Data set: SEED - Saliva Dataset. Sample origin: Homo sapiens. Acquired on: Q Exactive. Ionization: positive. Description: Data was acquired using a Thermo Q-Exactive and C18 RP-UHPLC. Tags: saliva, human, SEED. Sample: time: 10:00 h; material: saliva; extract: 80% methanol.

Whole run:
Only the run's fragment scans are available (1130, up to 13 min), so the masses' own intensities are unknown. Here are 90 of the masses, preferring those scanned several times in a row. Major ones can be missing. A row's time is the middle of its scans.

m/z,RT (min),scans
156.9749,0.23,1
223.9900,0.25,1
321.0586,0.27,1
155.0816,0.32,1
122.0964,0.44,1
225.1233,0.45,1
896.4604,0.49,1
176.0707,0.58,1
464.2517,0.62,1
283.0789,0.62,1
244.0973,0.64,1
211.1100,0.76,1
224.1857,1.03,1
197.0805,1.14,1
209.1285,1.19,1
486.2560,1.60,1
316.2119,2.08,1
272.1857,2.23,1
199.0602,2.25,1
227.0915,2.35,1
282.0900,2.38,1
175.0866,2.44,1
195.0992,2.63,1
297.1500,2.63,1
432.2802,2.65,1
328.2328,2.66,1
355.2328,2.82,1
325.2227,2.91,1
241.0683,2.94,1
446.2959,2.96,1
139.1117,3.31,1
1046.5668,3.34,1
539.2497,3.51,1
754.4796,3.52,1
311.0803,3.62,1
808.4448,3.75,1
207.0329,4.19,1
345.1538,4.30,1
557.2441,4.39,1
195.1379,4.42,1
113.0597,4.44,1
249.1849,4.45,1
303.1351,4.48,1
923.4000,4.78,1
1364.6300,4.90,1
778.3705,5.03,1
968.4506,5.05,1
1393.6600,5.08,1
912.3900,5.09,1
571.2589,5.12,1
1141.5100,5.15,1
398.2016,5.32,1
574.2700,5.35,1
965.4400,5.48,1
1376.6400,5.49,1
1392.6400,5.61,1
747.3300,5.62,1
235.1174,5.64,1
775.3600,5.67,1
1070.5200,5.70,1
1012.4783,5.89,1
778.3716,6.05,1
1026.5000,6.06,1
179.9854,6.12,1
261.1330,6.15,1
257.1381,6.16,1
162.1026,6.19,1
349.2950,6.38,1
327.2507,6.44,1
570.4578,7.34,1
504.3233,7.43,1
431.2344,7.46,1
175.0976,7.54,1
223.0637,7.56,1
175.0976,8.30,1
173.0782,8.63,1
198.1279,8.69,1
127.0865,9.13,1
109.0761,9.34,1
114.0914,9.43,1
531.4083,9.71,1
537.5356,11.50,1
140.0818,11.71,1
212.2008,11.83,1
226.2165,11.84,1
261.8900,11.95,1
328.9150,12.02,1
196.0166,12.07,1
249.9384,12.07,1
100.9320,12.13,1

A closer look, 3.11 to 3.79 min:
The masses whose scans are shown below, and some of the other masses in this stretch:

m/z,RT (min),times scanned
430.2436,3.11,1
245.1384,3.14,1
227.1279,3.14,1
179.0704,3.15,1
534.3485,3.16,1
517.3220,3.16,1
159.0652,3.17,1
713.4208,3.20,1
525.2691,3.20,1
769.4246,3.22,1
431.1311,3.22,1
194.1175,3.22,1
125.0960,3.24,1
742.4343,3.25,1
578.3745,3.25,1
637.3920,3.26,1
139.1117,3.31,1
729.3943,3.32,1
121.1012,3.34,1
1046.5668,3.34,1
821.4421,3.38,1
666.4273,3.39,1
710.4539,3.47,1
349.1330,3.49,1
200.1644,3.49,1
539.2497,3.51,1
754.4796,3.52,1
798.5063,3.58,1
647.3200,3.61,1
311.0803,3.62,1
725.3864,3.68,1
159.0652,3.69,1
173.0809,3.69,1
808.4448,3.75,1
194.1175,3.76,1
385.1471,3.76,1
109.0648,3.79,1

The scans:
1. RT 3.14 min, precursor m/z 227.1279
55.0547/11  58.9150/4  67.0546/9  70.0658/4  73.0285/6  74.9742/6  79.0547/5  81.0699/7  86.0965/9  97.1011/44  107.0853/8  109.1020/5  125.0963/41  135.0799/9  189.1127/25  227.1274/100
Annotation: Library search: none. Formula: undetermined. Neutral losses: C6H10O4 to 81.0699. Small ions: 125.0963 C8H13O+, 107.0853 C8H11+, 97.1011 C7H13+, 86.0965 C5H12N+, 81.0699 C6H9+, 79.0547 C6H7+, 73.0285 C3H5O2+, 70.0658 C4H8N+, 67.0546 C5H7+, 55.0547 C4H7+. Possible markers: 86.0965 (leucine or isoleucine immonium).

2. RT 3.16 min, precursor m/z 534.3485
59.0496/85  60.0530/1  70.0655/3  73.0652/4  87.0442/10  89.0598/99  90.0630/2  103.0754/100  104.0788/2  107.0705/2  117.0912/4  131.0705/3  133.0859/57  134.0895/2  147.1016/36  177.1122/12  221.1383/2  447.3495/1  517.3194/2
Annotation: Likely COCCOCCOCCOCCOCCOCCOCCOCCOCCOCCOCCO (C23H48O12, [M+NH4]+).
Peak assignments: 59.0496 C3H7O+ | 87.0442 C4H7O2+ | 89.0598 C4H9O2+ | 103.0754 C5H11O2+ (*CCOCCOC) | 133.0859 C6H13O3+ | 147.1016 C7H15O3+ (*CCOCCOCCOC) | 177.1122 C8H17O4+
Chance of each structure for C23H48O12 [M+NH4]+: 72% COCCOCCOCCOCCOCCOCCOCCOCCOCCOCCOCCO | 28% not listed

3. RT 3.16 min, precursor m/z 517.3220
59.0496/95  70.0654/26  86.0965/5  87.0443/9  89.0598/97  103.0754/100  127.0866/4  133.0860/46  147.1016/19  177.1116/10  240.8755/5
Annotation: Comes out with scan 2, and the two masses fit one molecule, C23H48O12, as [M+NH4]+ there and [M+H]+ here. Without that clue: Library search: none. Formula: undetermined. Small ions: 147.1016 C7H15O3+, 133.0860 C6H13O3+, 103.0754 C5H11O2+, 89.0598 C4H9O2+, 87.0443 C4H7O2+, 70.0654 C4H8N+, 59.0496 C3H7O+. Possible markers: 133.0860 (polyethylene glycol unit), 89.0598 (polyethylene glycol unit), 70.0654 (proline immonium).

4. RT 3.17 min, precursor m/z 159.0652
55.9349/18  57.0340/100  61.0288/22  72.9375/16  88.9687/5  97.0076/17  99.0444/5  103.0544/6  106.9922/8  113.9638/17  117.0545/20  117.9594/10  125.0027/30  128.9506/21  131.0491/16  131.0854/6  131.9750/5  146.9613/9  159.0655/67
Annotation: Best ion formula, uncertain: C7H11O4+. This scan alone may not settle the call.
Peak assignments: 57.0340 C3H5O+ | 61.0288 C2H5O2+ (C5H6O2 lost) | 99.0444 C5H7O2+ (C2H4O2 lost) | 117.0545 C5H9O3+ (C2H2O lost) | 159.0655 precursor
Chance of each structure for C7H12O5 [M+H-H2O]+: 18% Glyceryl diacetate, CC(=O)OCC(CO)OC(C)=O | 4% (3-acetyloxy-2-hydroxypropyl) acetate, CC(=O)OCC(O)COC(C)=O | 78% not listed

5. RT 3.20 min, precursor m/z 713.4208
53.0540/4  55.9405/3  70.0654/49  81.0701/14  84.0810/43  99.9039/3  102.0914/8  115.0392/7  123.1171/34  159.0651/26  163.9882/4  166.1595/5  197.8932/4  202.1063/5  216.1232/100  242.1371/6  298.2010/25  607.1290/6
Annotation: Best ion formula, uncertain: C36H61N2O12+.
Peak assignments: 70.0654 C4H8N+ | 81.0701 C6H9+ | 84.0810 C5H10N+ | 102.0914 C5H12NO+ | 115.0392 C5H7O3+ | 123.1171 C9H15+ | 159.0651 C7H11O4+ | 166.1595 C11H20N+ | 216.1232 C10H18NO4+ | 298.2010 C16H28NO4+

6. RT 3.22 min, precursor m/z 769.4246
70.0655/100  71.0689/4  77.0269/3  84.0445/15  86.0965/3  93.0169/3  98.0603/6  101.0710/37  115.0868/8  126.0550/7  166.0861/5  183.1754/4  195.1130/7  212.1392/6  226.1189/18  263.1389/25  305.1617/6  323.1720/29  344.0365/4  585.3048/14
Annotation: Ion C38H57N8O9+, likely [M+H]+ of C38H56N8O9; structure open.
Peak assignments: 70.0655 C4H8N+ | 84.0445 C4H6NO+ | 98.0603 C5H8NO+ | 101.0710 C4H9N2O+ | 115.0868 C5H11N2O+ | 126.0550 C6H8NO2+ | 166.0861 C9H12NO2+ | 195.1130 C10H15N2O2+ | 212.1392 C10H18N3O2+ | 226.1189 C10H16N3O3+ | 263.1389 C14H19N2O3+ | 305.1617 C15H21N4O3+

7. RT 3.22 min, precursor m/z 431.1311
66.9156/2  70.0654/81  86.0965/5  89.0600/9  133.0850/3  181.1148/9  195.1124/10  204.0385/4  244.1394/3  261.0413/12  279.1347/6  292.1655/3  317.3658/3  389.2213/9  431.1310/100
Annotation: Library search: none. Formula: undetermined. Small ions: 89.0600 C4H9O2+, 86.0965 C5H12N+, 70.0654 C4H8N+. Possible markers: 70.0654 (proline immonium).

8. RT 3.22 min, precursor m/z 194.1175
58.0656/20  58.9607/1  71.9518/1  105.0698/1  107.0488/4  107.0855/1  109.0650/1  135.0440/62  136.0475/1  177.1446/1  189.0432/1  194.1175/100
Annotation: Tentatively (4-carboxyphenyl)methyl-trimethylazanium, C[N+](C)(C)Cc1ccc(C(=O)O)cc1 (C11H16NO2, [M]+).
Peak assignments: 58.0656 C3H8N+ | 107.0488 C7H7O+ (C4H9NO lost) | 135.0440 C8H7O2+ (C3H9N lost) | 194.1175 precursor
Chance of each structure for C11H16NO2 [M]+: 58% (4-carboxyphenyl)methyl-trimethylazanium, C[N+](C)(C)Cc1ccc(C(=O)O)cc1 | 6% (3-carboxyphenyl)methyl-trimethylazanium, C[N+](C)(C)Cc1cccc(C(=O)O)c1 | 36% not listed

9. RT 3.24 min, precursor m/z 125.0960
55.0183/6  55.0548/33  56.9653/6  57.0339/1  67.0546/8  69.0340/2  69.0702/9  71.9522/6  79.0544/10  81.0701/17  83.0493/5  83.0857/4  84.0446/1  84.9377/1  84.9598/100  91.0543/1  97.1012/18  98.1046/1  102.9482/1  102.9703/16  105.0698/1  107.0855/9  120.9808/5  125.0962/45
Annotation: Ion C8H13O+, likely [M+H]+ of C8H12O; structure open.

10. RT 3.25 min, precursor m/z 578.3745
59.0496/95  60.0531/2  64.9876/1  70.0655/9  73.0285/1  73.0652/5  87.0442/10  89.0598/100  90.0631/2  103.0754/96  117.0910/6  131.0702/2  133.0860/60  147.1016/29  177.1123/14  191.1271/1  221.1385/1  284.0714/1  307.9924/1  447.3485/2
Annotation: Likely COCCOCCOCCOCCOCCOCCOCCOCCOCCOCCOCCOCCO (C25H52O13, [M+NH4]+). Class: Organooxygen compounds.
Peak assignments: 59.0496 C3H7O+ | 73.0652 C4H9O+ | 87.0442 C4H7O2+ | 89.0598 C4H9O2+ | 103.0754 C5H11O2+ (*CCOCCOC) | 117.0910 C6H13O2+ | 133.0860 C6H13O3+ | 147.1016 C7H15O3+ (*CCOCCOCCOC) | 177.1123 C8H17O4+
Chance of each structure for C25H52O13 [M+NH4]+: 73% COCCOCCOCCOCCOCCOCCOCCOCCOCCOCCOCCOCCO | 27% not listed

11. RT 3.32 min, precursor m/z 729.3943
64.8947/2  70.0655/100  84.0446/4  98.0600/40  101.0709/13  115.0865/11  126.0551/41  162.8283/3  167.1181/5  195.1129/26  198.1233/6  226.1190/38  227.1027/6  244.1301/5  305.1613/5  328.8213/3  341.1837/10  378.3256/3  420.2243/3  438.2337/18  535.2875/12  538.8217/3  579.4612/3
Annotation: Ion C35H53N8O9+, likely [M+H]+ of C35H52N8O9; structure open.
Peak assignments: 70.0655 C4H8N+ | 98.0600 C5H8NO+ | 101.0709 C4H9N2O+ | 115.0865 C5H11N2O+ | 126.0551 C6H8NO2+ | 167.1181 C9H15N2O+ | 195.1129 C10H15N2O2+ | 198.1233 C9H16N3O2+ | 226.1190 C10H16N3O3+ | 227.1027 C10H15N2O4+ | 305.1613 C15H21N4O3+ | 341.1837 C16H21N8O+ | 535.2875 C25H39N6O7+
Chance of each structure for C35H52N8O9 [M+H]+: 15% NC(=O)CCC(NC(=O)C1CCCN1C(=O)C1CCCN1C(=O)C1CCCN1C(=O)C1CCCN1C(=O)C1CCCN1)C(=O)N1CCCC1C(=O)O (in silico) | 85% not listed

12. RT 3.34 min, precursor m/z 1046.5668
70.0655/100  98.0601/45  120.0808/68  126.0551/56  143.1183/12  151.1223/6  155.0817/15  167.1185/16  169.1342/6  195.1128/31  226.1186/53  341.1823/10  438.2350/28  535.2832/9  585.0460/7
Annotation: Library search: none. Formula: undetermined. Small ions: 169.1342 C9H17N2O+, 167.1185 C9H15N2O+, 155.0817 C7H11N2O2+, 143.1183 C7H15N2O+, 126.0551 C6H8NO2+, 120.0808 C8H10N+, 98.0601 C5H8NO+, 70.0655 C4H8N+. Possible markers: 120.0808 (phenylalanine immonium), 70.0655 (proline immonium).

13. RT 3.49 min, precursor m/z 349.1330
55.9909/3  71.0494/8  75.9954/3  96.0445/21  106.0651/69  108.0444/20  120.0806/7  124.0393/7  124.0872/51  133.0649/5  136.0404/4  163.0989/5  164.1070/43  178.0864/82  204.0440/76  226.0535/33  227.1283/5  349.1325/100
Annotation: [M+H]+ of C16H20N4O3S; a weak lead is Cc1cc(C)nc(NS(=O)(=O)c2ccc(NC(=O)C(C)C)cc2)n1 or something close to it. Class: Benzene and substituted derivatives.
Peak assignments: 71.0494 C4H7O+ | 96.0445 C5H6NO+ | 106.0651 C7H8N+ | 108.0444 C6H6NO+ | 120.0806 C8H10N+ | 124.0393 C6H6NO2+ | 124.0872 C6H10N3+ | 133.0649 C9H9O+ | 164.1070 C10H14NO+ | 178.0864 C10H12NO2+ | 226.0535 C10H12NO3S+ | 227.1283 C13H15N4+ | 349.1325 precursor

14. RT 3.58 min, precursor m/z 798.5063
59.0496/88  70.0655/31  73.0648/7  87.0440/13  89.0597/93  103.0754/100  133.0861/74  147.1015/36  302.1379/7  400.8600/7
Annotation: Best ion formula, uncertain: C35H76NO18+. Class: Organooxygen compounds.
Peak assignments: 59.0496 C3H7O+ | 73.0648 C4H9O+ | 87.0440 C4H7O2+ | 89.0597 C4H9O2+ | 103.0754 C5H11O2+ | 133.0861 C6H13O3+ | 147.1015 C7H15O3+ | 302.1379 C17H20NO4+

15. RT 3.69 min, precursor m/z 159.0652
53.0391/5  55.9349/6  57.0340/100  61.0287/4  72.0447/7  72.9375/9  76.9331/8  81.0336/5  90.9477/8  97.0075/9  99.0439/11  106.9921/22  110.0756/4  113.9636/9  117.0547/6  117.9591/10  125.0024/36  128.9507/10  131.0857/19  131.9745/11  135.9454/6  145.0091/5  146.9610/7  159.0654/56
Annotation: Ion C7H11O4+, likely [M+H-H2O]+ of C7H12O5; structure open. This scan alone may not settle the call.
Peak assignments: 53.0391 C4H5+ | 57.0340 C3H5O+ | 61.0287 C2H5O2+ (C5H6O2 lost) | 81.0336 C5H5O+ (C2H6O3 lost) | 99.0439 C5H7O2+ (C2H4O2 lost) | 117.0547 C5H9O3+ (C2H2O lost) | 159.0654 precursor
Chance of each structure for C7H12O5 [M+H-H2O]+: 31% 4-methoxy-6,8-dioxabicyclo[3.2.1]octane-2,3-diol, COC1C2OCC(O2)C(O)C1O | 6% 3-methoxy-6,8-dioxabicyclo[3.2.1]octane-2,4-diol, COC1C(O)C2COC(O2)C1O | 4% 2-methoxy-6,8-dioxabicyclo[3.2.1]octane-3,4-diol, COC1C2COC(O2)C(O)C1O | 59% not listed

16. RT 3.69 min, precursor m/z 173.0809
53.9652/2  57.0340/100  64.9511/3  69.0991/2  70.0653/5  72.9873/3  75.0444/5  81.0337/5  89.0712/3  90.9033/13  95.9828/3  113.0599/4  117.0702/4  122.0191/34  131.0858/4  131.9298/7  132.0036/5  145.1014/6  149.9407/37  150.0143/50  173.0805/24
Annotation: Best ion formula, uncertain: C8H13O4+.

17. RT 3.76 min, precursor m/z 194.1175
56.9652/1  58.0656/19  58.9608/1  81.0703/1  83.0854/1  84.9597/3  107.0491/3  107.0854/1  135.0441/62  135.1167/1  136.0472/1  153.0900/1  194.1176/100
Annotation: Tentatively (4-carboxyphenyl)methyl-trimethylazanium, C[N+](C)(C)Cc1ccc(C(=O)O)cc1 (C11H16NO2, [M]+).
Peak assignments: 58.0656 C3H8N+ | 107.0491 C7H7O+ (C4H9NO lost) | 135.0441 C8H7O2+ (C3H9N lost) | 194.1176 precursor
Chance of each structure for C11H16NO2 [M]+: 57% (4-carboxyphenyl)methyl-trimethylazanium, C[N+](C)(C)Cc1ccc(C(=O)O)cc1 | 6% (3-carboxyphenyl)methyl-trimethylazanium, C[N+](C)(C)Cc1cccc(C(=O)O)c1 | 37% not listed

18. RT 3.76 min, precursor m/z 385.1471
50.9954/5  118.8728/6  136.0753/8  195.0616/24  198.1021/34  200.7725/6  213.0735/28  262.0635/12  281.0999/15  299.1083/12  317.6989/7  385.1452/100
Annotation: Composition C16H26NaO9+; not identified further. This scan alone may not settle the call.

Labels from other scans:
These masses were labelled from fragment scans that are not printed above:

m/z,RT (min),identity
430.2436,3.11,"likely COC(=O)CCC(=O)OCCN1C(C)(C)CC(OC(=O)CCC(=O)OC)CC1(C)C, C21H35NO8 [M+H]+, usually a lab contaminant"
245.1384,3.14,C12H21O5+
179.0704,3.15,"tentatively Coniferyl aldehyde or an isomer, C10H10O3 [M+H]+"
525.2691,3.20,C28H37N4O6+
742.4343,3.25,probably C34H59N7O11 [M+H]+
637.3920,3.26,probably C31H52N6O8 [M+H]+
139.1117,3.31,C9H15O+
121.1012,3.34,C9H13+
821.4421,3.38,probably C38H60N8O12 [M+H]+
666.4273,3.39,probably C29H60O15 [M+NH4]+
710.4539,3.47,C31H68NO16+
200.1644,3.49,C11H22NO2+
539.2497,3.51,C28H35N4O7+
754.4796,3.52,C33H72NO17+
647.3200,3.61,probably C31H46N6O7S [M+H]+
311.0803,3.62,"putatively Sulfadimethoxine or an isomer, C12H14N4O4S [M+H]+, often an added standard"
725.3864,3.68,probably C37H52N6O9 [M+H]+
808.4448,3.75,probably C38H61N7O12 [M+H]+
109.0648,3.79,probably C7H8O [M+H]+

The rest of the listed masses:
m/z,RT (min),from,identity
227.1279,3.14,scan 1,unknown
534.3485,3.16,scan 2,"likely COCCOCCOCCOCCOCCOCCOCCOCCOCCOCCOCCO, C23H48O12 [M+NH4]+, usually a lab contaminant"
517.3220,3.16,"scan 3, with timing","probably [M+H]+ of the molecule that gives 534.3485 (likely COCCOCCOCCOCCOCCOCCOCCOCCOCCOCCOCCO), usually a lab contaminant"
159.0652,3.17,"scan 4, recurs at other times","tentatively C7H11O4+ (perhaps background, or a peak's tail)"
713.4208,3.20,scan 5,tentatively C36H61N2O12+
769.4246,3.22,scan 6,probably C38H56N8O9 [M+H]+
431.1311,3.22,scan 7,unknown
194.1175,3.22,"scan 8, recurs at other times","tentatively (4-carboxyphenyl)methyl-trimethylazanium, C11H16NO2 [M]+, usually a lab contaminant (perhaps background, or a peak's tail)"
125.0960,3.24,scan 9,probably C8H12O [M+H]+
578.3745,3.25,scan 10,"likely COCCOCCOCCOCCOCCOCCOCCOCCOCCOCCOCCOCCO, C25H52O13 [M+NH4]+, usually a lab contaminant"
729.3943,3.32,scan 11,probably C35H52N8O9 [M+H]+
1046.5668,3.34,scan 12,unknown
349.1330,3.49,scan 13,"tentatively Cc1cc(C)nc(NS(=O)(=O)c2ccc(NC(=O)C(C)C)cc2)n1 or an isomer, C16H20N4O3S [M+H]+"
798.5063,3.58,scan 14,tentatively C35H76NO18+
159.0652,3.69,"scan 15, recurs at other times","probably C7H12O5 [M+H-H2O]+ (perhaps background, or a peak's tail)"
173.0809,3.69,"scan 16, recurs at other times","tentatively C8H13O4+ (perhaps background, or a peak's tail)"
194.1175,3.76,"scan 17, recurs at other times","tentatively (4-carboxyphenyl)methyl-trimethylazanium, C11H16NO2 [M]+, usually a lab contaminant (perhaps background, or a peak's tail)"
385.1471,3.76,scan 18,probably C16H26NaO9+

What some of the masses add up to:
- At 3.16 min, 2 masses probably come from one molecule, likely COCCOCCOCCOCCOCCOCCOCCOCCOCCOCCOCCO (C23H48O12), usually a lab contaminant: 534.3485 [M+NH4]+ and 517.3220 [M+H]+.